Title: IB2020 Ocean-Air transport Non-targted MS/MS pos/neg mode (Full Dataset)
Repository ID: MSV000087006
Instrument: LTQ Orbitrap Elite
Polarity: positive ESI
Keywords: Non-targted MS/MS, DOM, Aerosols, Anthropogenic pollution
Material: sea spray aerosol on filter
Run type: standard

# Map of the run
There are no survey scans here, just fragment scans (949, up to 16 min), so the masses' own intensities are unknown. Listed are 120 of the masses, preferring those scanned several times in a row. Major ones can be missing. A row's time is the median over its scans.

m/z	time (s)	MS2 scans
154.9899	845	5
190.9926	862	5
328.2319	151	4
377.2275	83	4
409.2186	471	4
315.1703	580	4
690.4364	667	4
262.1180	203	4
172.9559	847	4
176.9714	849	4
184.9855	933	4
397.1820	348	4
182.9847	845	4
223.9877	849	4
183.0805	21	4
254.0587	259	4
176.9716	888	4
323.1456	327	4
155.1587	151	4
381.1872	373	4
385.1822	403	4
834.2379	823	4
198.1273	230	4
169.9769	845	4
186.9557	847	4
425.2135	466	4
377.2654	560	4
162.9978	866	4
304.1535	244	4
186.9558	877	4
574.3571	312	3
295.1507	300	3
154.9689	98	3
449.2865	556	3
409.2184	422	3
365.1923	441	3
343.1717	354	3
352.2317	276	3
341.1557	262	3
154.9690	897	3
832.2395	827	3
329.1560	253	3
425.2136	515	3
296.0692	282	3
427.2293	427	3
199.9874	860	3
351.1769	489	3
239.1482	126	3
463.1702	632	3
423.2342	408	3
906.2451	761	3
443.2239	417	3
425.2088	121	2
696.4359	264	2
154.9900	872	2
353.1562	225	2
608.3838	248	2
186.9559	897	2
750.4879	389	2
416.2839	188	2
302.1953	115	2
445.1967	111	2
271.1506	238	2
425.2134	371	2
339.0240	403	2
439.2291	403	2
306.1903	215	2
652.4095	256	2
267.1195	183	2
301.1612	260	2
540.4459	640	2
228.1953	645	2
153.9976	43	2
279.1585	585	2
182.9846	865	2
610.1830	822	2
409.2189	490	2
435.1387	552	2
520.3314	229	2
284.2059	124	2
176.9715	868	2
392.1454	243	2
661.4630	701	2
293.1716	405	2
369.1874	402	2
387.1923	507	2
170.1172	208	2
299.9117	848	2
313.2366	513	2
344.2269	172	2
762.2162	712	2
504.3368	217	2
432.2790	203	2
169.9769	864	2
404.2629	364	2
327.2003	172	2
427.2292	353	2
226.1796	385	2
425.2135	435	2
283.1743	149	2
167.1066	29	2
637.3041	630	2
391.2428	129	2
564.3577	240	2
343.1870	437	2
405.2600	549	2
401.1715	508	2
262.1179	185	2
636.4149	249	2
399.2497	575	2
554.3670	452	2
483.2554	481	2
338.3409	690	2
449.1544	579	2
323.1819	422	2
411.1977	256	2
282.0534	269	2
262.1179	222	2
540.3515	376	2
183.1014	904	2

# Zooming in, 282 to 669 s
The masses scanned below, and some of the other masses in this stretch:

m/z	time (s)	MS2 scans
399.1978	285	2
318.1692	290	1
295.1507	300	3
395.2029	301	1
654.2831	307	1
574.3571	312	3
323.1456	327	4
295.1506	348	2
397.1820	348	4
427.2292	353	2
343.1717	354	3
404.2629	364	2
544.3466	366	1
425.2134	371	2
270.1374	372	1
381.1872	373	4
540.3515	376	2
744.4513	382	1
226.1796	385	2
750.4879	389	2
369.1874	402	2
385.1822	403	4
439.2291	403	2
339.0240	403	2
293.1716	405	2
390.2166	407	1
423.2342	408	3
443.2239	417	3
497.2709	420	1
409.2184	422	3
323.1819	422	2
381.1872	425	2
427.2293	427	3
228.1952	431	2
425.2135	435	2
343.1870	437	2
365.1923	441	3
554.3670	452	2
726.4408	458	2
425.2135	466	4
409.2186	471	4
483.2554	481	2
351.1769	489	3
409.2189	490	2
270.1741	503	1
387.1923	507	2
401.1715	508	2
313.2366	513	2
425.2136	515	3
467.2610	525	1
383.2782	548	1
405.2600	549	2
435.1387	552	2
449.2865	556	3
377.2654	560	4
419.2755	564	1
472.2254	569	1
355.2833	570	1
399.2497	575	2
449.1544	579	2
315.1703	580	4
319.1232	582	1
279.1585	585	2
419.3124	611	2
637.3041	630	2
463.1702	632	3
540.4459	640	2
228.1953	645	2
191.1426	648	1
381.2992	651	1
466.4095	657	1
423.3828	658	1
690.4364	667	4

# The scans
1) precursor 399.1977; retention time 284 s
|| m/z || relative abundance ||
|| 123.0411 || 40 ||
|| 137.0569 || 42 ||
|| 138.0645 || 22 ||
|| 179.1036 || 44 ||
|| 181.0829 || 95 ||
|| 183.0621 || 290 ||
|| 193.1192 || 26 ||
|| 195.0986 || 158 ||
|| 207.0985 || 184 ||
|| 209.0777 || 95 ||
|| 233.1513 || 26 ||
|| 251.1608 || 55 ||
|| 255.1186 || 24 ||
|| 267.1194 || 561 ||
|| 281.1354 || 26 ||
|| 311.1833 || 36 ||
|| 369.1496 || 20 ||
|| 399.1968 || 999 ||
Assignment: Likely formula C18H32O8 ([M+Na]+, ion C18H32NaO8+).
Peaks: m/z 123.0411 C5H8NaO2+ | m/z 137.0569 C6H10NaO2+ | m/z 179.1036 C9H16NaO2+ | m/z 181.0829 C8H14NaO3+ | m/z 183.0621 C7H12NaO4+ | m/z 193.1192 C10H18NaO2+ | m/z 195.0986 C9H16NaO3+ | m/z 207.0985 C10H16NaO3+ | m/z 209.0777 C9H14NaO4+ | m/z 233.1513 C13H22NaO2+ | m/z 251.1608 C13H24NaO3+ | m/z 255.1186 C11H20NaO5+ | m/z 267.1194 C12H20NaO5+ | m/z 281.1354 C13H22NaO5+ | m/z 311.1833 C17H27O5+ | m/z 399.1968 precursor

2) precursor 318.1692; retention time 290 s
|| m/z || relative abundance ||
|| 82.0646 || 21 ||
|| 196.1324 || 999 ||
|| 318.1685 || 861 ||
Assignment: Composition C18H24NO4+; not identified further. Class: Benzene and substituted derivatives.
Peaks: m/z 196.1324 C11H18NO2+ | m/z 318.1685 precursor

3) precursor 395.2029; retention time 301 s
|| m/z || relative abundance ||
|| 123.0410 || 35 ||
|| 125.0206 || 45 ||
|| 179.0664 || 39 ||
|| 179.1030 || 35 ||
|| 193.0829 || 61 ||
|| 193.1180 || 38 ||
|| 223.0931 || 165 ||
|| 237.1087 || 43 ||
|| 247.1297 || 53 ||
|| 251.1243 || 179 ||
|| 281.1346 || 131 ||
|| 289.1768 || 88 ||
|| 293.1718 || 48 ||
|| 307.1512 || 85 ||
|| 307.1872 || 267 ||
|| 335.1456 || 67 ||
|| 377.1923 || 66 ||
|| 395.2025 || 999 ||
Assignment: Likely formula C19H32O7 ([M+Na]+, ion C19H32NaO7+).
Peaks: m/z 123.0410 C5H8NaO2+ | m/z 125.0206 C4H6NaO3+ | m/z 179.0664 C8H12NaO3+ | m/z 179.1030 C9H16NaO2+ | m/z 193.0829 C9H14NaO3+ | m/z 223.0931 C10H16NaO4+ | m/z 237.1087 C11H18NaO4+ | m/z 247.1297 C13H20NaO3+ | m/z 251.1243 C12H20NaO4+ | m/z 281.1346 C13H22NaO5+ | m/z 289.1768 C16H26NaO3+ | m/z 293.1718 C15H26NaO4+ | m/z 307.1512 C15H24NaO5+ loss of C4H8O2 | m/z 307.1872 C16H28NaO4+ loss of C3H4O3 | m/z 335.1456 C16H24NaO6+ loss of C3H8O | m/z 377.1923 C19H30NaO6+ loss of H2O | m/z 395.2025 precursor

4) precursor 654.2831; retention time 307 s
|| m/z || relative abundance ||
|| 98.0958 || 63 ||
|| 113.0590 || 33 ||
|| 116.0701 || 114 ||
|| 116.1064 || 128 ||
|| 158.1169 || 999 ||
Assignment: Tentative formulas, best first: C42H40NO6+, score 0.58. If C42H40NO6+: peaks explained: 158.1169 C8H16NO2+, 116.1064 C6H14NO+, 116.0701 C5H10NO2+, 98.0958 C6H12N+.

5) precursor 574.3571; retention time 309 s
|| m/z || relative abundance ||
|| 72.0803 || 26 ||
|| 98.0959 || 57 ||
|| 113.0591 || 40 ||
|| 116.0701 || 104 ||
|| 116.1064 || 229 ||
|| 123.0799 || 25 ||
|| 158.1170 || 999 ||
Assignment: Composition C29H52NO10+; not identified further. Class: Organooxygen compounds.
Peaks: m/z 98.0959 C6H12N+ | m/z 116.0701 C5H10NO2+ | m/z 116.1064 C6H14NO+ | m/z 158.1170 C8H16NO2+

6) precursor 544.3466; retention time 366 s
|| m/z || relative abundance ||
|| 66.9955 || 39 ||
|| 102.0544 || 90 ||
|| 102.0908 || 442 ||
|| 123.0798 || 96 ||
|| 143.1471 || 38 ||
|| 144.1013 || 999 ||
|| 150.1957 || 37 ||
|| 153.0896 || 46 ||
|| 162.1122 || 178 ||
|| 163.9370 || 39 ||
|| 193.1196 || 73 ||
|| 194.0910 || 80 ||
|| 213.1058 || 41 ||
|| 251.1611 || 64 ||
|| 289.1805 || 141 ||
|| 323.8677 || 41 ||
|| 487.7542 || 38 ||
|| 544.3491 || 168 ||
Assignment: Likely formula C28H49NO9 ([M+H]+, ion C28H50NO9+). Class: Organooxygen compounds.
Peaks: m/z 102.0544 C4H8NO2+ | m/z 102.0908 C5H12NO+ | m/z 123.0798 C8H11O+ | m/z 144.1013 C7H14NO2+ | m/z 153.0896 C9H13O2+ | m/z 162.1122 C7H16NO3+ | m/z 289.1805 C21H23N+• | m/z 544.3491 precursor
Candidates for C28H49NO9 [M+H]+, with the chance of each: 0.11 CCC(O)C(C)(O)C1OC(=O)C(C)C(O)C(C)C(OC2OC(C)CC(NC)C2O)C2(C)CC(C)=C(O2)C1C | 0.07 CCC1OC(=O)C(C)C(O)C(C)C(OC2OC(C)CC(NC)C2O)C2(C)CC(C)C3(O2)OC1(C)C(O)C3C (in silico) | 0.04 CCC1OC(=O)C(C)C(O)C(C)C(OC2OC(C)CC(NC)C2O)C2(C)CC(C)=C(O2)C(C)C(O)C1(C)O (in silico) | 0.78 something else

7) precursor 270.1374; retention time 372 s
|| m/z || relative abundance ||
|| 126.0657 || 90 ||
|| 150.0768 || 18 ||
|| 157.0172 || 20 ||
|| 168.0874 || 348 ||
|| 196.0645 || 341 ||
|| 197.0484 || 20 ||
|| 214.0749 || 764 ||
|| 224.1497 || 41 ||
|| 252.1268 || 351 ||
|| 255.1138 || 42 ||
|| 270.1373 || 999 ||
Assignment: Likely formula C11H19N5OS ([M+H]+, ion C11H20N5OS+). Class: Triazines.
Peaks: m/z 126.0657 C5H8N3O+ | m/z 168.0874 C6H10N5O+ | m/z 196.0645 C7H10N5S+ loss of C4H10O | m/z 214.0749 C7H12N5OS+ loss of C4H8 | m/z 224.1497 C10H18N5O+ loss of CH2S | m/z 252.1268 C11H18N5S+ loss of H2O | m/z 270.1373 precursor
Candidates for C11H19N5OS [M+H]+, with the chance of each: 0.49 CS(=O)c1nc(NC2CC2)nc(NC(C)(C)C)n1 | 0.51 something else

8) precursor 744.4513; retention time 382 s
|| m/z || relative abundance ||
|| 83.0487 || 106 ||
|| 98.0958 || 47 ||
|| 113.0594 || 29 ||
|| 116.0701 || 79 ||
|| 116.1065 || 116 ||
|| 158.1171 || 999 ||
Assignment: Composition C38H66NO13+; not identified further. Class: Organooxygen compounds.
Peaks: m/z 83.0487 C5H7O+ | m/z 98.0958 C6H12N+ | m/z 116.0701 C5H10NO2+ | m/z 116.1065 C6H14NO+ | m/z 158.1171 C8H16NO2+

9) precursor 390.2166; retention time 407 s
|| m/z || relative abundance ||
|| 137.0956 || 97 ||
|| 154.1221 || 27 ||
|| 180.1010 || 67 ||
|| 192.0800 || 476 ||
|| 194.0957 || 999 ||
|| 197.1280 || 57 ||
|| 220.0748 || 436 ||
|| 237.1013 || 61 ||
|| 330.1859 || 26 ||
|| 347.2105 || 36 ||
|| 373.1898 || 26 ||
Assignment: Likely formula C24H27N3O2 ([M+H]+, ion C24H28N3O2+). Class: Benzazepines.
Peaks: m/z 137.0956 C9H13O+ | m/z 180.1010 C10H14NO2+ | m/z 192.0800 C14H10N+ | m/z 194.0957 C14H12N+ | m/z 197.1280 C10H17N2O2+ | m/z 220.0748 C15H10NO+ | m/z 237.1013 C15H13N2O+

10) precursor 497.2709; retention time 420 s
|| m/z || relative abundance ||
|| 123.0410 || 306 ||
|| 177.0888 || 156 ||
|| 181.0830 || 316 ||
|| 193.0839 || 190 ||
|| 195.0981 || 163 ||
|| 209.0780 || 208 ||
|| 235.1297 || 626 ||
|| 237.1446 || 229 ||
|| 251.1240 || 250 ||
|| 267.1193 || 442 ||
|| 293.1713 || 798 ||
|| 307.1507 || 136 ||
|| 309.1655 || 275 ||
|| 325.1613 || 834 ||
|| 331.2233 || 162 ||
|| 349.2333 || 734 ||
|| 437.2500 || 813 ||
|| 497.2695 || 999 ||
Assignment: Likely formula C24H42O9 ([M+Na]+, ion C24H42NaO9+).
Peaks: m/z 123.0410 C5H8NaO2+ | m/z 177.0888 C9H14NaO2+ | m/z 181.0830 C8H14NaO3+ | m/z 195.0981 C9H16NaO3+ | m/z 209.0780 C9H14NaO4+ | m/z 235.1297 C12H20NaO3+ | m/z 237.1446 C12H22NaO3+ | m/z 251.1240 C12H20NaO4+ | m/z 267.1193 C12H20NaO5+ | m/z 293.1713 C15H26NaO4+ | m/z 307.1507 C15H24NaO5+ | m/z 309.1655 C15H26NaO5+ | m/z 325.1613 C15H26NaO6+ | m/z 331.2233 C19H32NaO3+ | m/z 349.2333 C19H34NaO4+ | m/z 437.2500 C22H38NaO7+ loss of C2H4O2 | m/z 497.2695 precursor

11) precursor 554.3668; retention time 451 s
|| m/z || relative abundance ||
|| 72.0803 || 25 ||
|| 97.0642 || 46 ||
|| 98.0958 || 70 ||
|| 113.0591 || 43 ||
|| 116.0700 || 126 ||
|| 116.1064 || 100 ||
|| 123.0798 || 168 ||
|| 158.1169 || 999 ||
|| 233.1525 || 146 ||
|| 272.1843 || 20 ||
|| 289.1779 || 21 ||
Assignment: Composition C30H52NO8+; not identified further. Class: Organooxygen compounds.
Peaks: m/z 97.0642 C6H9O+ | m/z 98.0958 C6H12N+ | m/z 113.0591 C6H9O2+ | m/z 116.0700 C5H10NO2+ | m/z 116.1064 C6H14NO+ | m/z 123.0798 C8H11O+ | m/z 158.1169 C8H16NO2+ | m/z 233.1525 C15H21O2+

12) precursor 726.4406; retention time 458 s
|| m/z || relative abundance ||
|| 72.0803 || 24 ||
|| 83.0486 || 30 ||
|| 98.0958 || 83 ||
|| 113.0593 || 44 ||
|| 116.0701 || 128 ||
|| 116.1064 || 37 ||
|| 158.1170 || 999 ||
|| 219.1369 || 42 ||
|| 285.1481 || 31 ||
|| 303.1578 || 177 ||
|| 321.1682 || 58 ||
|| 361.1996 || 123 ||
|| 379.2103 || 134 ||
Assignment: Composition C38H64NO12+; not identified further. Class: Organooxygen compounds.
Peaks: m/z 98.0958 C6H12N+ | m/z 113.0593 C6H9O2+ | m/z 116.0701 C5H10NO2+ | m/z 158.1170 C8H16NO2+ | m/z 219.1369 C14H19O2+ | m/z 303.1578 C18H23O4+ | m/z 321.1682 C18H25O5+ | m/z 361.1996 C21H29O5+ | m/z 379.2103 C21H31O6+

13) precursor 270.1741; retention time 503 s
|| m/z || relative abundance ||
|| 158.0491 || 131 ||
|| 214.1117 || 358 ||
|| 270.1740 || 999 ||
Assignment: Likely formula C12H23N5S ([M+H]+, ion C12H24N5S+).
Peaks: m/z 214.1117 C8H16N5S+ loss of C4H8 | m/z 270.1740 precursor
Candidates for C12H23N5S [M+H]+, with the chance of each: 0.45 CSc1nc(NC(C)(C)C)nc(NC(C)(C)C)n1 | 0.55 something else

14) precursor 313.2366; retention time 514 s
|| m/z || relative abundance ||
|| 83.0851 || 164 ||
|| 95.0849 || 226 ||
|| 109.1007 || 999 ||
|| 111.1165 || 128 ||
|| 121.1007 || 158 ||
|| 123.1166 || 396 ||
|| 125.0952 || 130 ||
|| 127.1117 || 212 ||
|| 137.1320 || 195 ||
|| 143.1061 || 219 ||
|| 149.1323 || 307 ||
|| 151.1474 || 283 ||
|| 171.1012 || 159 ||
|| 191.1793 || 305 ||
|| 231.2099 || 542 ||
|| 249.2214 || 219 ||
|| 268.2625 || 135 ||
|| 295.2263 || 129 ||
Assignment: Likely formula C18H32O4 ([M+H]+, ion C18H33O4+).
Peaks: m/z 83.0851 C6H11+ | m/z 95.0849 C7H11+ | m/z 109.1007 C8H13+ | m/z 111.1165 C8H15+ | m/z 121.1007 C9H13+ | m/z 123.1166 C9H15+ | m/z 125.0952 C8H13O+ | m/z 127.1117 C8H15O+ | m/z 137.1320 C10H17+ | m/z 143.1061 C8H15O2+ | m/z 149.1323 C11H17+ | m/z 151.1474 C11H19+ | m/z 171.1012 C9H15O3+ | m/z 191.1793 C14H23+ | m/z 231.2099 C17H27+ | m/z 249.2214 C17H29O+ loss of CH2O2 + H2O | m/z 295.2263 C18H31O3+ loss of H2O

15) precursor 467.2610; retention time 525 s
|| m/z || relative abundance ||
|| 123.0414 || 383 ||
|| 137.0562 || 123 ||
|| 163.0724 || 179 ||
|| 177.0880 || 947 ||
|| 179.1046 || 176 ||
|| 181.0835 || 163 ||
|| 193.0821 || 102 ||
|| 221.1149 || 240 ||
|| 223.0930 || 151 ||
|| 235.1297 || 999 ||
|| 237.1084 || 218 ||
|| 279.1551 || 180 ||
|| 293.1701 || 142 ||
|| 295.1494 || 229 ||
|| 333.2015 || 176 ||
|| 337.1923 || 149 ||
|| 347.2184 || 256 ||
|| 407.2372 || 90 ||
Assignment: Tentative composition C23H40NaO8+.
Peaks: m/z 123.0414 C5H8NaO2+ | m/z 137.0562 C6H10NaO2+ | m/z 163.0724 C8H12NaO2+ | m/z 177.0880 C9H14NaO2+ | m/z 181.0835 C8H14NaO3+ | m/z 193.0821 C9H14NaO3+ | m/z 221.1149 C11H18NaO3+ | m/z 223.0930 C10H16NaO4+ | m/z 235.1297 C12H20NaO3+ | m/z 237.1084 C11H18NaO4+ | m/z 279.1551 C14H24NaO4+ | m/z 333.2015 C18H30NaO4+ | m/z 347.2184 C19H32NaO4+

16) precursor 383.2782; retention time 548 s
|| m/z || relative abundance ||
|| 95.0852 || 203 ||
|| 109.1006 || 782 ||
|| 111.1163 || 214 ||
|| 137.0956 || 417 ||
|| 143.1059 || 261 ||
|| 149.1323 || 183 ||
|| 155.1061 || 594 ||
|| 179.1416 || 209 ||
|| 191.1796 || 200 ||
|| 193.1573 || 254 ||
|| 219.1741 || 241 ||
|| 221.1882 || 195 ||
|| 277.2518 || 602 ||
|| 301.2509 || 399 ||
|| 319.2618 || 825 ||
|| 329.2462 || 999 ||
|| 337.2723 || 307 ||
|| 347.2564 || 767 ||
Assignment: Likely formula C22H38O5 ([M+H]+, ion C22H39O5+).
Peaks: m/z 95.0852 C7H11+ | m/z 109.1006 C8H13+ | m/z 111.1163 C8H15+ | m/z 137.0956 C9H13O+ | m/z 143.1059 C8H15O2+ | m/z 149.1323 C11H17+ | m/z 155.1061 C9H15O2+ | m/z 179.1416 C12H19O+ | m/z 191.1796 C14H23+ | m/z 193.1573 C13H21O+ | m/z 219.1741 C15H23O+ | m/z 221.1882 C15H25O+ | m/z 277.2518 C19H33O+ | m/z 301.2509 C21H33O+ | m/z 319.2618 C21H35O2+ loss of CH2O2 + H2O | m/z 329.2462 C22H33O2+ loss of 3 H2O | m/z 337.2723 C21H37O3+ loss of CH2O2 | m/z 347.2564 C22H35O3+ loss of 2 H2O

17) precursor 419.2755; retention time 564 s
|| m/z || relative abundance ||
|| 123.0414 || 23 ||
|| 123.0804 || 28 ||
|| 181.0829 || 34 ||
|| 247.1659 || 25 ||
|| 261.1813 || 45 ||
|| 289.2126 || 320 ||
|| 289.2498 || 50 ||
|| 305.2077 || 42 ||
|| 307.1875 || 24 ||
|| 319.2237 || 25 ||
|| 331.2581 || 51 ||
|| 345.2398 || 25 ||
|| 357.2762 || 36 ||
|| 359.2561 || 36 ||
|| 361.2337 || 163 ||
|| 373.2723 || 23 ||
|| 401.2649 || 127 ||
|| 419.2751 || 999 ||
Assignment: Likely formula C23H40O5 ([M+Na]+, ion C23H40NaO5+).
Peaks: m/z 123.0414 C5H8NaO2+ | m/z 123.0804 C8H11O+ | m/z 181.0829 C8H14NaO3+ | m/z 247.1659 C14H24NaO2+ | m/z 261.1813 C15H26NaO2+ | m/z 289.2126 C17H30NaO2+ | m/z 289.2498 C18H34NaO+ | m/z 305.2077 C17H30NaO3+ | m/z 307.1875 C16H28NaO4+ | m/z 319.2237 C18H32NaO3+ | m/z 345.2398 C20H34NaO3+ loss of C3H6O2 | m/z 357.2762 C22H38NaO2+ loss of CH2O3 | m/z 359.2561 C23H35O3+ | m/z 361.2337 C20H34NaO4+ loss of C3H6O | m/z 401.2649 C23H38NaO4+ loss of H2O | m/z 419.2751 precursor

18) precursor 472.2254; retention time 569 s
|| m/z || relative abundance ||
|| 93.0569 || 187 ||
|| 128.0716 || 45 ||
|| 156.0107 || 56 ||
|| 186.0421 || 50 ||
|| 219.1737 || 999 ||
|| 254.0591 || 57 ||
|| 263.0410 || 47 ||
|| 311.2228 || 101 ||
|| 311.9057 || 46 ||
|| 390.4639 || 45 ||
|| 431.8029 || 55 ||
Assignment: Tentative formulas, best first: C25H34N3O4S+, score 0.41.

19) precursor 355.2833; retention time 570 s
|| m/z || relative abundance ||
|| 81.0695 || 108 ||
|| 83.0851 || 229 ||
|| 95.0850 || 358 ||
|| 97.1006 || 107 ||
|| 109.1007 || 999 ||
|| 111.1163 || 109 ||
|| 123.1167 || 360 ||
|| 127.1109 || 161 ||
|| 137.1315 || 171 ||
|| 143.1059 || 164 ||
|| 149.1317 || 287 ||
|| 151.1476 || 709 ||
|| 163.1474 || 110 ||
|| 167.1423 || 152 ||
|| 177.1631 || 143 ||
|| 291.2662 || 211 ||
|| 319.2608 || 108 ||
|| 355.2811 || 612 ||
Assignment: Likely formula C21H38O4 ([M+H]+, ion C21H39O4+).
Peaks: m/z 81.0695 C6H9+ | m/z 83.0851 C6H11+ | m/z 95.0850 C7H11+ | m/z 97.1006 C7H13+ | m/z 109.1007 C8H13+ | m/z 111.1163 C8H15+ | m/z 123.1167 C9H15+ | m/z 127.1109 C8H15O+ | m/z 137.1315 C10H17+ | m/z 143.1059 C8H15O2+ | m/z 149.1317 C11H17+ | m/z 151.1476 C11H19+ | m/z 163.1474 C12H19+ | m/z 167.1423 C11H19O+ | m/z 177.1631 C13H21+ | m/z 291.2662 C20H35O+ loss of CH2O2 + H2O | m/z 355.2811 precursor

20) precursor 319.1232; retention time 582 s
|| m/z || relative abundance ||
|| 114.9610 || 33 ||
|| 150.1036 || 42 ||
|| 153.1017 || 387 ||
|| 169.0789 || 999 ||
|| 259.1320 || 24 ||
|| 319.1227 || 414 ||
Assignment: Best structure, with high confidence: Tebupirimfos, CCOP(=S)(Oc1cnc(C(C)(C)C)nc1)OC(C)C (C13H23N2O3PS, [M+H]+).
Peaks: m/z 169.0789 C8H13N2S+ | m/z 319.1227 precursor
Candidates for C13H23N2O3PS [M+H]+, with the chance of each: 0.97 Tebupirimfos, CCOP(=S)(Oc1cnc(C(C)(C)C)nc1)OC(C)C | 0.03 something else

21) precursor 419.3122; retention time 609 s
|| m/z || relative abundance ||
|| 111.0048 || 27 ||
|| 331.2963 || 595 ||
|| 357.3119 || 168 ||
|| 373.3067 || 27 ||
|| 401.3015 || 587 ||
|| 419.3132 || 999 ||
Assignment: Likely formula C24H44O4 ([M+Na]+, ion C24H44NaO4+).
Peaks: m/z 111.0048 C3H4NaO3+ | m/z 331.2963 C21H40NaO+ loss of C3H4O3 | m/z 357.3119 C23H42NaO+ loss of CH2O3 | m/z 373.3067 C23H42NaO2+ loss of CH2O2 | m/z 401.3015 C24H42NaO3+ loss of H2O | m/z 419.3132 precursor

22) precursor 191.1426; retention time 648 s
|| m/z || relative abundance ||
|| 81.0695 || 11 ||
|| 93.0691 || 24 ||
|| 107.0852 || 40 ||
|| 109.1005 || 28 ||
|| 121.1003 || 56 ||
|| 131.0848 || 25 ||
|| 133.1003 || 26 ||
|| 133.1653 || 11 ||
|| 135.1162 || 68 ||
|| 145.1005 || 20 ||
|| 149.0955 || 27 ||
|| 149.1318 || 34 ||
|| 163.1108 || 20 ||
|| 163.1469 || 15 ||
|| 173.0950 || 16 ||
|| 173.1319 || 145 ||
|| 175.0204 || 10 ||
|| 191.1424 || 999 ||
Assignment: Composition C13H19O+; not identified further.
Peaks: m/z 81.0695 C6H9+ | m/z 93.0691 C7H9+ loss of C6H10O | m/z 107.0852 C8H11+ loss of C5H8O | m/z 109.1005 C8H13+ loss of C5H6O | m/z 121.1003 C9H13+ loss of C4H6O | m/z 131.0848 C10H11+ loss of C3H8O | m/z 133.1003 C10H13+ loss of C3H6O | m/z 135.1162 C10H15+ loss of C3H4O | m/z 145.1005 C11H13+ loss of C2H6O | m/z 149.0955 C10H13O+ loss of C3H6 | m/z 149.1318 C11H17+ loss of C2H2O | m/z 163.1108 C11H15O+ loss of C2H4 | m/z 163.1469 C12H19+ loss of CO | m/z 173.1319 C13H17+ loss of H2O | m/z 191.1424 precursor

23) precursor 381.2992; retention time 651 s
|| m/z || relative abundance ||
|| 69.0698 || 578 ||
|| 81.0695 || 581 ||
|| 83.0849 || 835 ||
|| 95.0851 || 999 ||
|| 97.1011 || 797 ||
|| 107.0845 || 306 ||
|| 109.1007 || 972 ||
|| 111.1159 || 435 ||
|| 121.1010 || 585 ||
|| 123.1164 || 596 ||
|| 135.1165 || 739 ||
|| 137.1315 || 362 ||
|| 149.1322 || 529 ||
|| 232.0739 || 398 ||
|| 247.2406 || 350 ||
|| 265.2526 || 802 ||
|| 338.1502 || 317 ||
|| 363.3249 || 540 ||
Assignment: Composition C23H41O4+; not identified further. Class: Glycerolipids.
Peaks: m/z 69.0698 C5H9+ | m/z 81.0695 C6H9+ | m/z 83.0849 C6H11+ | m/z 95.0851 C7H11+ | m/z 97.1011 C7H13+ | m/z 107.0845 C8H11+ | m/z 109.1007 C8H13+ | m/z 111.1159 C8H15+ | m/z 121.1010 C9H13+ | m/z 123.1164 C9H15+ | m/z 135.1165 C10H15+ | m/z 137.1315 C10H17+ | m/z 149.1322 C11H17+ | m/z 247.2406 C18H31+

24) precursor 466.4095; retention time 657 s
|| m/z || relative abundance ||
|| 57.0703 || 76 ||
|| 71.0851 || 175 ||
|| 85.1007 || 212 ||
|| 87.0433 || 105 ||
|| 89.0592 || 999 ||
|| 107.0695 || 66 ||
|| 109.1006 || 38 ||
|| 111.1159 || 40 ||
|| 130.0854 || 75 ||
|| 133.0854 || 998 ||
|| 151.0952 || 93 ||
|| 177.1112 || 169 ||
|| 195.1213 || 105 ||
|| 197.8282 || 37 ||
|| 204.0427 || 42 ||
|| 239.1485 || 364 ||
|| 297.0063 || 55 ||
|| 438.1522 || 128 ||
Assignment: Likely formula C25H52O6 ([M+NH4]+, ion C25H56NO6+). Class: Organooxygen compounds.
Peaks: m/z 57.0703 C4H9+ | m/z 71.0851 C5H11+ | m/z 85.1007 C6H13+ | m/z 87.0433 C4H7O2+ | m/z 107.0695 C4H11O3+ | m/z 151.0952 C6H15O4+ | m/z 195.1213 C8H19O5+ | m/z 239.1485 C10H23O6+
Candidates for C25H52O6 [M+NH4]+, with the chance of each: 0.53 CCCCCCCCCCCCCCCOCCOCCOCCOCCOCCO | 0.47 something else

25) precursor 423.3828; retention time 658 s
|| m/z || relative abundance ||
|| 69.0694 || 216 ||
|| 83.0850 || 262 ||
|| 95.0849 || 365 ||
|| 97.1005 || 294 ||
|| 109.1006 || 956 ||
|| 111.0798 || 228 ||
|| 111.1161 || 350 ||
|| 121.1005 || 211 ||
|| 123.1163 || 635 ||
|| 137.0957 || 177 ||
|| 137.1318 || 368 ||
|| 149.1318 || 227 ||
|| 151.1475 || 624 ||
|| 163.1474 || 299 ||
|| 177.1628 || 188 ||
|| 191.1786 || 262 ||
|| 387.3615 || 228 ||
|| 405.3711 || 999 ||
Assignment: Composition C27H51O3+; not identified further.
Peaks: m/z 69.0694 C5H9+ | m/z 83.0850 C6H11+ | m/z 95.0849 C7H11+ | m/z 97.1005 C7H13+ | m/z 109.1006 C8H13+ | m/z 111.0798 C7H11O+ | m/z 111.1161 C8H15+ | m/z 121.1005 C9H13+ | m/z 123.1163 C9H15+ | m/z 137.0957 C9H13O+ | m/z 137.1318 C10H17+ | m/z 149.1318 C11H17+ | m/z 151.1475 C11H19+ | m/z 163.1474 C12H19+ | m/z 177.1628 C13H21+ | m/z 191.1786 C14H23+ | m/z 387.3615 C27H47O+ loss of 2 H2O | m/z 405.3711 C27H49O2+ loss of H2O

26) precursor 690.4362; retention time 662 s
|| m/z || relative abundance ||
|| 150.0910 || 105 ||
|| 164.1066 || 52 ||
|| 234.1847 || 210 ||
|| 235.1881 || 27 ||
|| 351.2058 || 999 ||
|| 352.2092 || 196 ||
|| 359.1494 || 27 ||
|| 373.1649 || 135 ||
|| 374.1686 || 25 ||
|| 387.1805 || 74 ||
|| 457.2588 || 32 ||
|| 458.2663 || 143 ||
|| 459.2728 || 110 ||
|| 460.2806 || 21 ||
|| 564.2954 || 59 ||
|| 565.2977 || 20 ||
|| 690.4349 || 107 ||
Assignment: [M+H]+ of C43H55N5O3; a weak lead is CCCCCCCCCc1ccc(O)c(N=Nc2ccc(NC(=O)c3ccc(N=Nc4cc(CCCCCCCCC)ccc4O)cc3)cc2)c1 or something close to it. Class: Benzene and substituted derivatives.
Peaks: m/z 150.0910 C9H12NO+ | m/z 164.1066 C10H14NO+ | m/z 234.1847 C15H24NO+ | m/z 351.2058 C22H27N2O2+ | m/z 373.1649 C22H21N4O2+ | m/z 387.1805 C23H23N4O2+ | m/z 458.2663 C30H36NO3+ | m/z 459.2728 C28H35N4O2+ | m/z 564.2954 C34H38N5O3+ | m/z 690.4349 precursor

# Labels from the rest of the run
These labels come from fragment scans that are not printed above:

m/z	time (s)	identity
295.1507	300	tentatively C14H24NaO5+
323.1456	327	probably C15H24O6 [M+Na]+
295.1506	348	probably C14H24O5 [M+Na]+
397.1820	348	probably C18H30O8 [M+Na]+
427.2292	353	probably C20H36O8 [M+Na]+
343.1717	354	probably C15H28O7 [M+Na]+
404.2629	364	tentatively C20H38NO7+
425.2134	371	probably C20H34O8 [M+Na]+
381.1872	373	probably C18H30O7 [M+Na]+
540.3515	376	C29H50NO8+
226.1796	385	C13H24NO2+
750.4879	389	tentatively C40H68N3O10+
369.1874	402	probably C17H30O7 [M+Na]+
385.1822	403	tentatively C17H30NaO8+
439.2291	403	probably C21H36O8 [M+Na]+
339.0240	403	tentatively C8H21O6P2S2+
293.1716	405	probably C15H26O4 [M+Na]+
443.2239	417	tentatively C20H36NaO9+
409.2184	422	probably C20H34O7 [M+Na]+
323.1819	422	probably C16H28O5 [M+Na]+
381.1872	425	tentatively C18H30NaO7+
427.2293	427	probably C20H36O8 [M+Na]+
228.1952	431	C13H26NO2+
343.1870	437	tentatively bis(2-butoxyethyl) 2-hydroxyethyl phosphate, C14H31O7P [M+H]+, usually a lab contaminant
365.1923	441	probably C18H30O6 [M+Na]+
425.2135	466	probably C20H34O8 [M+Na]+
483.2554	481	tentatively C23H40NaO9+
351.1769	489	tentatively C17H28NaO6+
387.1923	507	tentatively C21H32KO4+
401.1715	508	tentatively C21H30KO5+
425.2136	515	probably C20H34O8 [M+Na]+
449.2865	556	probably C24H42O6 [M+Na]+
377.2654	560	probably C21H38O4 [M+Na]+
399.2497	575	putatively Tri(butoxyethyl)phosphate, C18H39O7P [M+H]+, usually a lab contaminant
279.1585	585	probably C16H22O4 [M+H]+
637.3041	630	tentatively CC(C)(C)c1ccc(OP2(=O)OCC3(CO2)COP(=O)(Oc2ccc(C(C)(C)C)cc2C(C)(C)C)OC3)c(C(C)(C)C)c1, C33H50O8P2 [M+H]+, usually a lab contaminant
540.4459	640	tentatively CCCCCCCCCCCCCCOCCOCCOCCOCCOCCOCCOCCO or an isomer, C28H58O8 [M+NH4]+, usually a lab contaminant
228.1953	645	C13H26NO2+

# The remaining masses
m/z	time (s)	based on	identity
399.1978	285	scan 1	probably C18H32O8 [M+Na]+
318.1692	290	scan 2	C18H24NO4+
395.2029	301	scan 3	probably C19H32O7 [M+Na]+
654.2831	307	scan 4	unknown
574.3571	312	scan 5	C29H52NO10+
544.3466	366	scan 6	probably C28H49NO9 [M+H]+
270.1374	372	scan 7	probably C11H19N5OS [M+H]+
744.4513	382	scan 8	C38H66NO13+
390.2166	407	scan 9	probably C24H27N3O2 [M+H]+
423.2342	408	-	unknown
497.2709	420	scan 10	probably C24H42O9 [M+Na]+
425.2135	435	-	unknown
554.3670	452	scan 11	C30H52NO8+
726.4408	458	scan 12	C38H64NO12+
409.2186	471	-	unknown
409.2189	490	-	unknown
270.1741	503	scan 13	probably C12H23N5S [M+H]+
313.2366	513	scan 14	probably C18H32O4 [M+H]+
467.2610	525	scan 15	tentatively C23H40NaO8+
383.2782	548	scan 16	probably C22H38O5 [M+H]+
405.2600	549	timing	probably [M+Na]+ of the molecule that gives 383.2782 (C22H38O5)
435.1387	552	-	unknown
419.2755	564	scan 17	probably C23H40O5 [M+Na]+
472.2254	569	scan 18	unknown
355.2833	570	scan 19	probably C21H38O4 [M+H]+
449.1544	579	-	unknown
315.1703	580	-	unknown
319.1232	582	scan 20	Tebupirimfos, C13H23N2O3PS [M+H]+
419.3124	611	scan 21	probably C24H44O4 [M+Na]+
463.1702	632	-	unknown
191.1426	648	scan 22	C13H19O+
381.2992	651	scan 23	C23H41O4+
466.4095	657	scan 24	probably C25H52O6 [M+NH4]+
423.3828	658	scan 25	C27H51O3+
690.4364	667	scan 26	tentatively CCCCCCCCCc1ccc(O)c(N=Nc2ccc(NC(=O)c3ccc(N=Nc4cc(CCCCCCCCC)ccc4O)cc3)cc2)c1 or an isomer, C43H55N5O3 [M+H]+

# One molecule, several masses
- At 548 s, 2 masses probably come from one molecule, C22H38O5: 383.2782 [M+H]+ and 405.2600 [M+Na]+.